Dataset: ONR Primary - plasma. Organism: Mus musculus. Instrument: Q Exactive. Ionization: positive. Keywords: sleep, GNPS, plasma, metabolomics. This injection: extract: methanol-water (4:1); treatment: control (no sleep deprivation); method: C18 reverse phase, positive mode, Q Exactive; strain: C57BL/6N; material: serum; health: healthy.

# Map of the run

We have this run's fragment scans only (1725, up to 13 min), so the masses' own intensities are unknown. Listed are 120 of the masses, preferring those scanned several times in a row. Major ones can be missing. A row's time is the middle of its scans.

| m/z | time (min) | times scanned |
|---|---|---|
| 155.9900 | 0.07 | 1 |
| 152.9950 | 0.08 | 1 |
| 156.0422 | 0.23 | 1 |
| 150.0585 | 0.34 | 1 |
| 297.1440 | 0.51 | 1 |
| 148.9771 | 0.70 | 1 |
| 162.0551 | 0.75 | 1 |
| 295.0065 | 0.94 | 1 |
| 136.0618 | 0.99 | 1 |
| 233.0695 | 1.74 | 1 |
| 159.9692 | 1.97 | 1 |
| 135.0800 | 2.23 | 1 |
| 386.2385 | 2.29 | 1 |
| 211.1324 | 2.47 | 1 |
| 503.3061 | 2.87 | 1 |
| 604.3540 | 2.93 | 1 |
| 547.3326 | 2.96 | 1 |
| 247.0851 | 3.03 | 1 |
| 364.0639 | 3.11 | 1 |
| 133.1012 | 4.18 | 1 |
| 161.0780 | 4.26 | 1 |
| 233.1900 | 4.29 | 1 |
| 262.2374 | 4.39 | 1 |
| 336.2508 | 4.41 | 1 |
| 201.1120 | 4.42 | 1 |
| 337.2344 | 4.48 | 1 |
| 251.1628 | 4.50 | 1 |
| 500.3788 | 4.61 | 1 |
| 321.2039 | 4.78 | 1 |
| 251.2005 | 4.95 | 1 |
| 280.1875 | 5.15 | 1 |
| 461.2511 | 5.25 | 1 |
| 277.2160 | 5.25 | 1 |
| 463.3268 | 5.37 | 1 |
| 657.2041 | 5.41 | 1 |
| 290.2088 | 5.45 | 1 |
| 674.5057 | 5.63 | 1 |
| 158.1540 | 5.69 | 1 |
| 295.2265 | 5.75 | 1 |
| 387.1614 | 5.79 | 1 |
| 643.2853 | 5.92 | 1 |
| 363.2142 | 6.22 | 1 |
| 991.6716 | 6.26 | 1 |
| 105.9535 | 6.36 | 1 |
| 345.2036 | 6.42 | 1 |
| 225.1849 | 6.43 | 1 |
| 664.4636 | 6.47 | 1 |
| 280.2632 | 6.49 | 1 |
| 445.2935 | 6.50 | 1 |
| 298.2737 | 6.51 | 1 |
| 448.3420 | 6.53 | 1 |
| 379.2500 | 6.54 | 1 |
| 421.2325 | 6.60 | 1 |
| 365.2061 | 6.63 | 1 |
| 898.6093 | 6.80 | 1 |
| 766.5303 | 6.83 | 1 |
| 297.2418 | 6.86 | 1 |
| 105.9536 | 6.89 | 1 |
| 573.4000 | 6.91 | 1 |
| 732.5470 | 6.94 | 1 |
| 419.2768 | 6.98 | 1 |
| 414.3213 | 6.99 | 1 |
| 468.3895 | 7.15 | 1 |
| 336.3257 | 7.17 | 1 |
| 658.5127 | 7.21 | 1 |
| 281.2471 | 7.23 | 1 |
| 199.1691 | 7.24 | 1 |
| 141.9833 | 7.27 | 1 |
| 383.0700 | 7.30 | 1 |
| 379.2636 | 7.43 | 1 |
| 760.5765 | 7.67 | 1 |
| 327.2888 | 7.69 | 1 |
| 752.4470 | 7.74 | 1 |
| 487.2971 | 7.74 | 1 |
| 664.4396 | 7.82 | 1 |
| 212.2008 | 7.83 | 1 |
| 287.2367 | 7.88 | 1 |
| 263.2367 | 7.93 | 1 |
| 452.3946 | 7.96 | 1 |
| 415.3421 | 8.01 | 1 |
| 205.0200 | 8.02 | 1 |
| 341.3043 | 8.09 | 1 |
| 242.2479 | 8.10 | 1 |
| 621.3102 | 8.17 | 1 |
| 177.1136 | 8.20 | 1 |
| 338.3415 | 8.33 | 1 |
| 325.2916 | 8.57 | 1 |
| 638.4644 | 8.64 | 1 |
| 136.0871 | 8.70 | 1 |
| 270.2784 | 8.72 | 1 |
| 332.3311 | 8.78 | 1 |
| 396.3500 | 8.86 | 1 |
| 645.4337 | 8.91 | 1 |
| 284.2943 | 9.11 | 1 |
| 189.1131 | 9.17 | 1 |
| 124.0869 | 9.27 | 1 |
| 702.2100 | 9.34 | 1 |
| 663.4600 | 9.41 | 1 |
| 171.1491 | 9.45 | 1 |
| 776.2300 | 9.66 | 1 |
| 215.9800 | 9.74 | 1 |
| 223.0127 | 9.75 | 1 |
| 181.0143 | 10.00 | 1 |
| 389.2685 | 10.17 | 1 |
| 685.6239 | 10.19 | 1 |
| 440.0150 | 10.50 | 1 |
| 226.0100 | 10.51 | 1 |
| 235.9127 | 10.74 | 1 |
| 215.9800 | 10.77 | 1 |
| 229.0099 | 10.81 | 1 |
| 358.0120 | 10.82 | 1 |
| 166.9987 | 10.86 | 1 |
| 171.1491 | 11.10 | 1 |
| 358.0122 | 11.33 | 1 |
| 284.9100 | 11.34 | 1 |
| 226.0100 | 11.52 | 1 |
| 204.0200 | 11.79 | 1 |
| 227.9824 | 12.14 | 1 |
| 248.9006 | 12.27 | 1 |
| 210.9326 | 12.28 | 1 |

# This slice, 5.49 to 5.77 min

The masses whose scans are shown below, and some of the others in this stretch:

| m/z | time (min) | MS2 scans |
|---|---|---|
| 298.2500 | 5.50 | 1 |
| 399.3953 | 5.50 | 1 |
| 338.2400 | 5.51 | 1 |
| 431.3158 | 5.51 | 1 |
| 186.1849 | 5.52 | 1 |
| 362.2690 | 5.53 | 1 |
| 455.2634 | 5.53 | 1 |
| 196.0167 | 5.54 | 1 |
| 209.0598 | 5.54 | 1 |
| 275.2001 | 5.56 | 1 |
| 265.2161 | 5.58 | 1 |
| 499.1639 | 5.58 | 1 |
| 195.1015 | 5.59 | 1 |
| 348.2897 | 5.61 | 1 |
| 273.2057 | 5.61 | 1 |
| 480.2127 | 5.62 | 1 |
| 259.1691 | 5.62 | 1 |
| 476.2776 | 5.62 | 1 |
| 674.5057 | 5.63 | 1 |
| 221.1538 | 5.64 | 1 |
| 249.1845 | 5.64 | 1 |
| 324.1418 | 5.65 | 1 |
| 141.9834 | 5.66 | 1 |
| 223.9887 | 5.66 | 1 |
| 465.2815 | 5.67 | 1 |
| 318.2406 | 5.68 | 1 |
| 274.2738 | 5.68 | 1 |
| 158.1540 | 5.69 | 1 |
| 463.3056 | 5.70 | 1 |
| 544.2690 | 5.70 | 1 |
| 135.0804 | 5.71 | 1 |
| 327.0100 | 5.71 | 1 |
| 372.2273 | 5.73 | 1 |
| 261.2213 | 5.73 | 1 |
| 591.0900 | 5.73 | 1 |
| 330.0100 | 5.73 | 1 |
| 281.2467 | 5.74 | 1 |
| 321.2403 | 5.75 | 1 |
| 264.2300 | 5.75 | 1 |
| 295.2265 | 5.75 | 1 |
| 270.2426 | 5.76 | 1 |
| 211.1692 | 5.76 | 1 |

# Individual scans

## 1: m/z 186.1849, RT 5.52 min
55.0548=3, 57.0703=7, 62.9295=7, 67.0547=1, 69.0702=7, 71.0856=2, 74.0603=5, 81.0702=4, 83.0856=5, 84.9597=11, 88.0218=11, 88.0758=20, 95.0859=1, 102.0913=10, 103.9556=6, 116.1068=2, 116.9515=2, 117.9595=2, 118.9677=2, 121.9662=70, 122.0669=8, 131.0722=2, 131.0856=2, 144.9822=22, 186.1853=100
Ion formula C11H24NO+; adduct and structure open.

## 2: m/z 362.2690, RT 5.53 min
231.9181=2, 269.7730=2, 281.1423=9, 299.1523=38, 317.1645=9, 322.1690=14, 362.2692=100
Ion formula C22H36NO3+; adduct and structure open. This scan alone may not settle the call.

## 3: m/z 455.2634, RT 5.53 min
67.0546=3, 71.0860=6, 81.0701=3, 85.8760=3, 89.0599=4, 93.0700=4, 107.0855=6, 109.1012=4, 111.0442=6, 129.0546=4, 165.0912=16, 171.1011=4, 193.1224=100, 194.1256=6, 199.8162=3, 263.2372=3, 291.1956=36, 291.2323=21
Formula candidates: C24H39O8+ 0.82. Assuming C24H39O8+: peaks explained: 291.2323 C19H31O2+, 291.1956 C18H27O3+, 193.1224 C12H17O2+, 165.0912 C10H13O2+, 129.0546 C6H9O3+, 111.0442 C6H7O2+, 109.1012 C8H13+, 107.0855 C8H11+, 89.0599 C4H9O2+, 71.0860 C5H11+. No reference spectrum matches.

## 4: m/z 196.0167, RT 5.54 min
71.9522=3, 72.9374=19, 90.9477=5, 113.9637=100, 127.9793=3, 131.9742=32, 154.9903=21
Reads as inorganic or metal-containing ion.

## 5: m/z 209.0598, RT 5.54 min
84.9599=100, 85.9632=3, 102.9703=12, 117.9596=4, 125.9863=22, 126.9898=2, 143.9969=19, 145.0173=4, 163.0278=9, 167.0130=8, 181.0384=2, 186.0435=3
Reads as calcium adduct ion (CaC8H13N2O2+).

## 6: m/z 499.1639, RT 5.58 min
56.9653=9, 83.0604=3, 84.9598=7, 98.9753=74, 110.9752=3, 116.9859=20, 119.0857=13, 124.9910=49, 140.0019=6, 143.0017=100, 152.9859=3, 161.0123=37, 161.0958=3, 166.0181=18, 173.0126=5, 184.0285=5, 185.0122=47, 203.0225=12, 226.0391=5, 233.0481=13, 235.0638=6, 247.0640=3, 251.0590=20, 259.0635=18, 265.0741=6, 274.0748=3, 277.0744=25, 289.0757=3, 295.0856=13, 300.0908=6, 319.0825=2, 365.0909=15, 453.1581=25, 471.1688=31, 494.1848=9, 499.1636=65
Mass differences fit CO to 471.1688, CH2O2 to 453.1581. Small ions: 119.0857 C9H11+. Formula candidates: C23H33O8P2+ 0.48; C24H27N4O6S+ 0.11. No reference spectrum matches.

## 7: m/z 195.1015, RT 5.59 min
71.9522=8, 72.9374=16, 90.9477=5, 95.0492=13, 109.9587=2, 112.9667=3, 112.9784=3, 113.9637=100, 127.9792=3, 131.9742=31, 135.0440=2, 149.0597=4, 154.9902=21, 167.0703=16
C11H15O3+; most likely C11H14O3 as [M+H]+. No structure assigned. Much of the strong signal is not assigned to this ion.

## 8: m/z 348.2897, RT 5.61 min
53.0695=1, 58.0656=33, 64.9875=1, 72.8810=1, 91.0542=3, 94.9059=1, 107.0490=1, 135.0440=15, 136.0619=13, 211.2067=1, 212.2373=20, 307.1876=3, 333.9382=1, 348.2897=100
C22H38NO2+; most likely C22H38NO2 as [M]+. No structure assigned.
Chance of each structure:
- 21% (3-carboxyphenyl)methyl-dodecyl-dimethylazanium, CCCCCCCCCCCC[N+](C)(C)Cc1cccc(C(=O)O)c1 as [M]+
- 4% (4-carboxyphenyl)methyl-dodecyl-dimethylazanium, CCCCCCCCCCCC[N+](C)(C)Cc1ccc(C(=O)[O-])cc1 as [M]+
- 75% not listed
Peak formulas, by exact mass:
- m/z 58.0656 C3H8N+
- m/z 91.0542 C7H7+
- m/z 135.0440 C8H7O2+
- m/z 212.2373 C14H30N+
- m/z 348.2897 precursor

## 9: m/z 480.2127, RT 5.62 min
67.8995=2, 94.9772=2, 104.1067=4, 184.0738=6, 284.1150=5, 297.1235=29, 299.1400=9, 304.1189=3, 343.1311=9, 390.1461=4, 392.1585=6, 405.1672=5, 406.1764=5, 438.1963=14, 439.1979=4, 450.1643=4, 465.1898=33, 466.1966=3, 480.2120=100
Best ion formula, uncertain: C26H30N3O6+.
Chance of each structure for C26H29N3O6 [M+H]+:
- 10% COc1cc(-c2c(C)nc3cc(C)nn3c2-c2cc(OC)c(OC)c(OC)c2)cc(OC)c1OC
- 90% not listed
Peak formulas, by exact mass:
- m/z 104.1067 C5H14NO+
- m/z 284.1150 C16H16N2O3+•
- m/z 297.1235 C17H17N2O3+
- m/z 299.1400 C17H19N2O3+
- m/z 304.1189 C16H18NO5+
- m/z 343.1311 C21H17N3O2+•
- m/z 390.1461 C22H20N3O4+
- m/z 405.1672 C23H23N3O4+•
- m/z 406.1764 C23H24N3O4+
- m/z 450.1643 C24H24N3O6+
- m/z 465.1898 C25H27N3O6+•
- m/z 466.1966 C25H28N3O6+
- m/z 480.2120 precursor

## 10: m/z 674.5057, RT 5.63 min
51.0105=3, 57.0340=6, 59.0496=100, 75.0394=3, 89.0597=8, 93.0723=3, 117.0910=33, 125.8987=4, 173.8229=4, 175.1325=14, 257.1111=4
C33H68O12, seen as [M+NH4]+; assigned to PPG (11), CC(O)COC(C)COC(C)COC(C)COC(C)COC(C)COC(C)COC(C)COC(C)COC(C)COC(C)CO.
Chance of each structure for C33H68O12 [M+NH4]+:
- 92% PPG (11), CC(O)COC(C)COC(C)COC(C)COC(C)COC(C)COC(C)COC(C)COC(C)COC(C)COC(C)CO
- 8% not listed
Peak formulas, by exact mass:
- m/z 57.0340 C3H5O+
- m/z 59.0496 C3H7O+
- m/z 89.0597 C4H9O2+ (piece *COC(C)CO)
- m/z 117.0910 C6H13O2+
- m/z 175.1325 C9H19O3+

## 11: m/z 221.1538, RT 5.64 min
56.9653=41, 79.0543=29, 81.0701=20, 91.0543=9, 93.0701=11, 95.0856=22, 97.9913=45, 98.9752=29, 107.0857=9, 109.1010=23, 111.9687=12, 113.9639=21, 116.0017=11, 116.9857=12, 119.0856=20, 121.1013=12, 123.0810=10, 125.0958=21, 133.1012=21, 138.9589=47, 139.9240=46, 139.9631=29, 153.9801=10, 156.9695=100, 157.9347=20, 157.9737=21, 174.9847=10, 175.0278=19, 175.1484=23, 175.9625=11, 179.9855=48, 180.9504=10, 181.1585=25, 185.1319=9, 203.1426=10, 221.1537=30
Best ion formula, uncertain: C14H21O2+. May be an in-source fragment. Much of the strong signal is not assigned to this ion.

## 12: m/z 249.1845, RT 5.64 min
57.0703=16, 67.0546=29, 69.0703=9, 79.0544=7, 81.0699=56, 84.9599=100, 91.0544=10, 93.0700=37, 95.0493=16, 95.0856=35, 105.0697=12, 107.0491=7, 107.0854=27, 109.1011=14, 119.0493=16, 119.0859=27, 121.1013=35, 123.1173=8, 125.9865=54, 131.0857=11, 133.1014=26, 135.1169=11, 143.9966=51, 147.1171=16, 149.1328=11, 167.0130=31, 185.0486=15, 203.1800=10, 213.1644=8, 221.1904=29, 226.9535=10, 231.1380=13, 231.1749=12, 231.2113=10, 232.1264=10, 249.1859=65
Ion formula C16H25O2+; adduct and structure open. This scan alone may not settle the call.
Peak formulas, by exact mass:
- m/z 57.0703 C4H9+
- m/z 67.0546 C5H7+
- m/z 69.0703 C5H9+
- m/z 79.0544 C6H7+
- m/z 81.0699 C6H9+
- m/z 91.0544 C7H7+
- m/z 93.0700 C7H9+
- m/z 95.0493 C6H7O+
- m/z 95.0856 C7H11+
- m/z 105.0697 C8H9+
- m/z 107.0491 C7H7O+
- m/z 107.0854 C8H11+
- m/z 109.1011 C8H13+
- m/z 119.0493 C8H7O+
- m/z 119.0859 C9H11+
- m/z 121.1013 C9H13+
- m/z 123.1173 C9H15+
- m/z 131.0857 C10H11+
- m/z 133.1014 C10H13+
- m/z 135.1169 C10H15+
- m/z 147.1171 C11H15+
- m/z 149.1328 C11H17+
- m/z 203.1800 C15H23+
- m/z 213.1644 C16H21+
- m/z 221.1904 C15H25O+
- m/z 231.1749 C16H23O+
- m/z 249.1859 precursor

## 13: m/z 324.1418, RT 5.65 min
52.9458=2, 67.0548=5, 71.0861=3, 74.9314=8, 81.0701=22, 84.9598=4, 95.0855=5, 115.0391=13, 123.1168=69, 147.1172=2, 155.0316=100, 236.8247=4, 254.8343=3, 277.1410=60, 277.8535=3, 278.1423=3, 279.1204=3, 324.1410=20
C14H23NNaO6+; most likely C14H23NO6 as [M+Na]+. No structure assigned.
Peak formulas, by exact mass:
- m/z 67.0548 C5H7+
- m/z 81.0701 C6H9+
- m/z 95.0855 C7H11+
- m/z 115.0391 C5H7O3+
- m/z 123.1168 C9H15+
- m/z 155.0316 C5H8NaO4+
- m/z 324.1410 precursor

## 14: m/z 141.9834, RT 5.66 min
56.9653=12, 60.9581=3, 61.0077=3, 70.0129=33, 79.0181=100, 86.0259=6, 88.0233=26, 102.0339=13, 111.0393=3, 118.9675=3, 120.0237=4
Small ions: 79.0181 C5H3O+. Formula: undetermined. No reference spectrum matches.

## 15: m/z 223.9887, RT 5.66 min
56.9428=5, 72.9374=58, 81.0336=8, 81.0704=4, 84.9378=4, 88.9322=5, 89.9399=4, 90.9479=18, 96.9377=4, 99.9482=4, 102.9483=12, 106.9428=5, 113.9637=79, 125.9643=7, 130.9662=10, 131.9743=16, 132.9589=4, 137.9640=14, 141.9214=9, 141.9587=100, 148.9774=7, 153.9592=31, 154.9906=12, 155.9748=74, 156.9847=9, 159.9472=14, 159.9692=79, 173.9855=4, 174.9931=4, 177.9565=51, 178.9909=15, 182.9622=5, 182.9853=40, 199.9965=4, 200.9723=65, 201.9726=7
Reads as inorganic or metal-containing ion.

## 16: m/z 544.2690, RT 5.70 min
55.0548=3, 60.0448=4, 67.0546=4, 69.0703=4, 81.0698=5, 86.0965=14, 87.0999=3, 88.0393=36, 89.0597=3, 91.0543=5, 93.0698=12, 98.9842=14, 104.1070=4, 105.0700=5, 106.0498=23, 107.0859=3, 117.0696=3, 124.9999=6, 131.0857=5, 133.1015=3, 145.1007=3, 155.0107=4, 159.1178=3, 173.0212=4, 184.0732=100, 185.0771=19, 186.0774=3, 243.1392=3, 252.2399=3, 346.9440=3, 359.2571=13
Lipid LPS 20:5 (C26H42NO9P, [M+H]+); chains and positions are not fixed.
Peak formulas, by exact mass:
- m/z 60.0448 C2H6NO+
- m/z 67.0546 C5H7+
- m/z 81.0698 C6H9+
- m/z 86.0965 C5H12N+
- m/z 88.0393 C3H6NO2+
- m/z 91.0543 C7H7+
- m/z 93.0698 C7H9+
- m/z 98.9842 H4O4P+
- m/z 104.1070 C5H14NO+
- m/z 105.0700 C8H9+
- m/z 106.0498 C3H8NO3+
- m/z 124.9999 C2H6O4P+
- m/z 131.0857 C10H11+
- m/z 184.0732 C5H15NO4P+
- m/z 359.2571 C23H35O3+

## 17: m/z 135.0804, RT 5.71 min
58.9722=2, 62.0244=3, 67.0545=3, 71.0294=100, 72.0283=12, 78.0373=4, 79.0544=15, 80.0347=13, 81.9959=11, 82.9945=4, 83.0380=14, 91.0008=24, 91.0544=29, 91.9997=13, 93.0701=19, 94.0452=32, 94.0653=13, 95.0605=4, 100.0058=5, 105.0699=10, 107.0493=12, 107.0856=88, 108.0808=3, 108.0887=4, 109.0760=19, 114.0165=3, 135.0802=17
C9H11O+; most likely C9H10O as [M+H]+. No structure assigned.

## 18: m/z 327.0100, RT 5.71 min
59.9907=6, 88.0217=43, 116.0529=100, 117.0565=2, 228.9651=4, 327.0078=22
Formula candidates: C12H11N2O5S2+ 0.86. The first would be C12H10N2O5S2 as [M+H]+. Assuming C12H11N2O5S2+: assigned product ions: 88.0217 C3H6NS+, 59.9907 CH2NS+. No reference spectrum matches.

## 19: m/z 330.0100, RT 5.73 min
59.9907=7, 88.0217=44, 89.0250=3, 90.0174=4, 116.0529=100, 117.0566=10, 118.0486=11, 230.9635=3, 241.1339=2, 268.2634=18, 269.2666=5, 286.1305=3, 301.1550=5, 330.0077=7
Formula candidates: C12H12NO6S2+ 0.27; C14H14Cl2NO2S+ 0.13. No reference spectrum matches.

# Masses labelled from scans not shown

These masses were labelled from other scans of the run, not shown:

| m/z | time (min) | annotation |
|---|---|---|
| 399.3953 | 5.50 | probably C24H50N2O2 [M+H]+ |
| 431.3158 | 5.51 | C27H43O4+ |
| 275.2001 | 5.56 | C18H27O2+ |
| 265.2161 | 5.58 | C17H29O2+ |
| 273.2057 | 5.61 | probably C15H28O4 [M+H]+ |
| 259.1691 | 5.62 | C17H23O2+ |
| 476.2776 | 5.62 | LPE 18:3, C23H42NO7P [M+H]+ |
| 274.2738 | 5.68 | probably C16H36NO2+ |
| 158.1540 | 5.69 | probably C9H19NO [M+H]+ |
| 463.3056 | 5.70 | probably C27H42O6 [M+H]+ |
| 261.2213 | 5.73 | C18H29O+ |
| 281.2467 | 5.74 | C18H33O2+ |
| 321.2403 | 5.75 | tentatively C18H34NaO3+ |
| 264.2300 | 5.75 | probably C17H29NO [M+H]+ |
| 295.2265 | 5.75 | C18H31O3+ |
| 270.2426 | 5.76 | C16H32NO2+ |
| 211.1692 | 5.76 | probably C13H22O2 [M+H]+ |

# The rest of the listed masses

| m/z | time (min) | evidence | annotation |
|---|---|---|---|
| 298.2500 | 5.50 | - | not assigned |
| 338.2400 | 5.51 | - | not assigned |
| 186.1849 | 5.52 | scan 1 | probably C11H24NO+ |
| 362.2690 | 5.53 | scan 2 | probably C22H36NO3+ |
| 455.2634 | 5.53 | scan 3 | not assigned |
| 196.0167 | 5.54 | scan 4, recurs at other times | probably an inorganic or metal-containing ion (perhaps background, or a peak's tail) |
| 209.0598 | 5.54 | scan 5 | probably a calcium adduct ion |
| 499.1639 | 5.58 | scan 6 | not assigned |
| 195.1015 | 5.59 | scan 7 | probably C11H14O3 [M+H]+ (the spectrum may be mixed) |
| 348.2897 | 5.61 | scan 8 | probably C22H38NO2 [M]+ |
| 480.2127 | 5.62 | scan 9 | tentatively C26H30N3O6+ |
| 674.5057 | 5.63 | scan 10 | PPG (11), C33H68O12 [M+NH4]+, usually a lab contaminant |
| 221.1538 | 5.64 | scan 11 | tentatively C14H21O2+ (the spectrum may be mixed) |
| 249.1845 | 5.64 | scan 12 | probably C16H25O2+ |
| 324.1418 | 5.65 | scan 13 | probably C14H23NO6 [M+Na]+ |
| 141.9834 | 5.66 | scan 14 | not assigned |
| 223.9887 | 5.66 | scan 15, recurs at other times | probably an inorganic or metal-containing ion (perhaps background, or a peak's tail) |
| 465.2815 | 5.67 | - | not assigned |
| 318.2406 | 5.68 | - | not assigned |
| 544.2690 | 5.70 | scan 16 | LPS 20:5, C26H42NO9P [M+H]+ |
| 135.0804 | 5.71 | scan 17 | probably C9H10O [M+H]+ |
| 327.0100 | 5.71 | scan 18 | not assigned |
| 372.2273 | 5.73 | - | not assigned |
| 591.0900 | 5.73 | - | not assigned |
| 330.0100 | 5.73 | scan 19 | not assigned |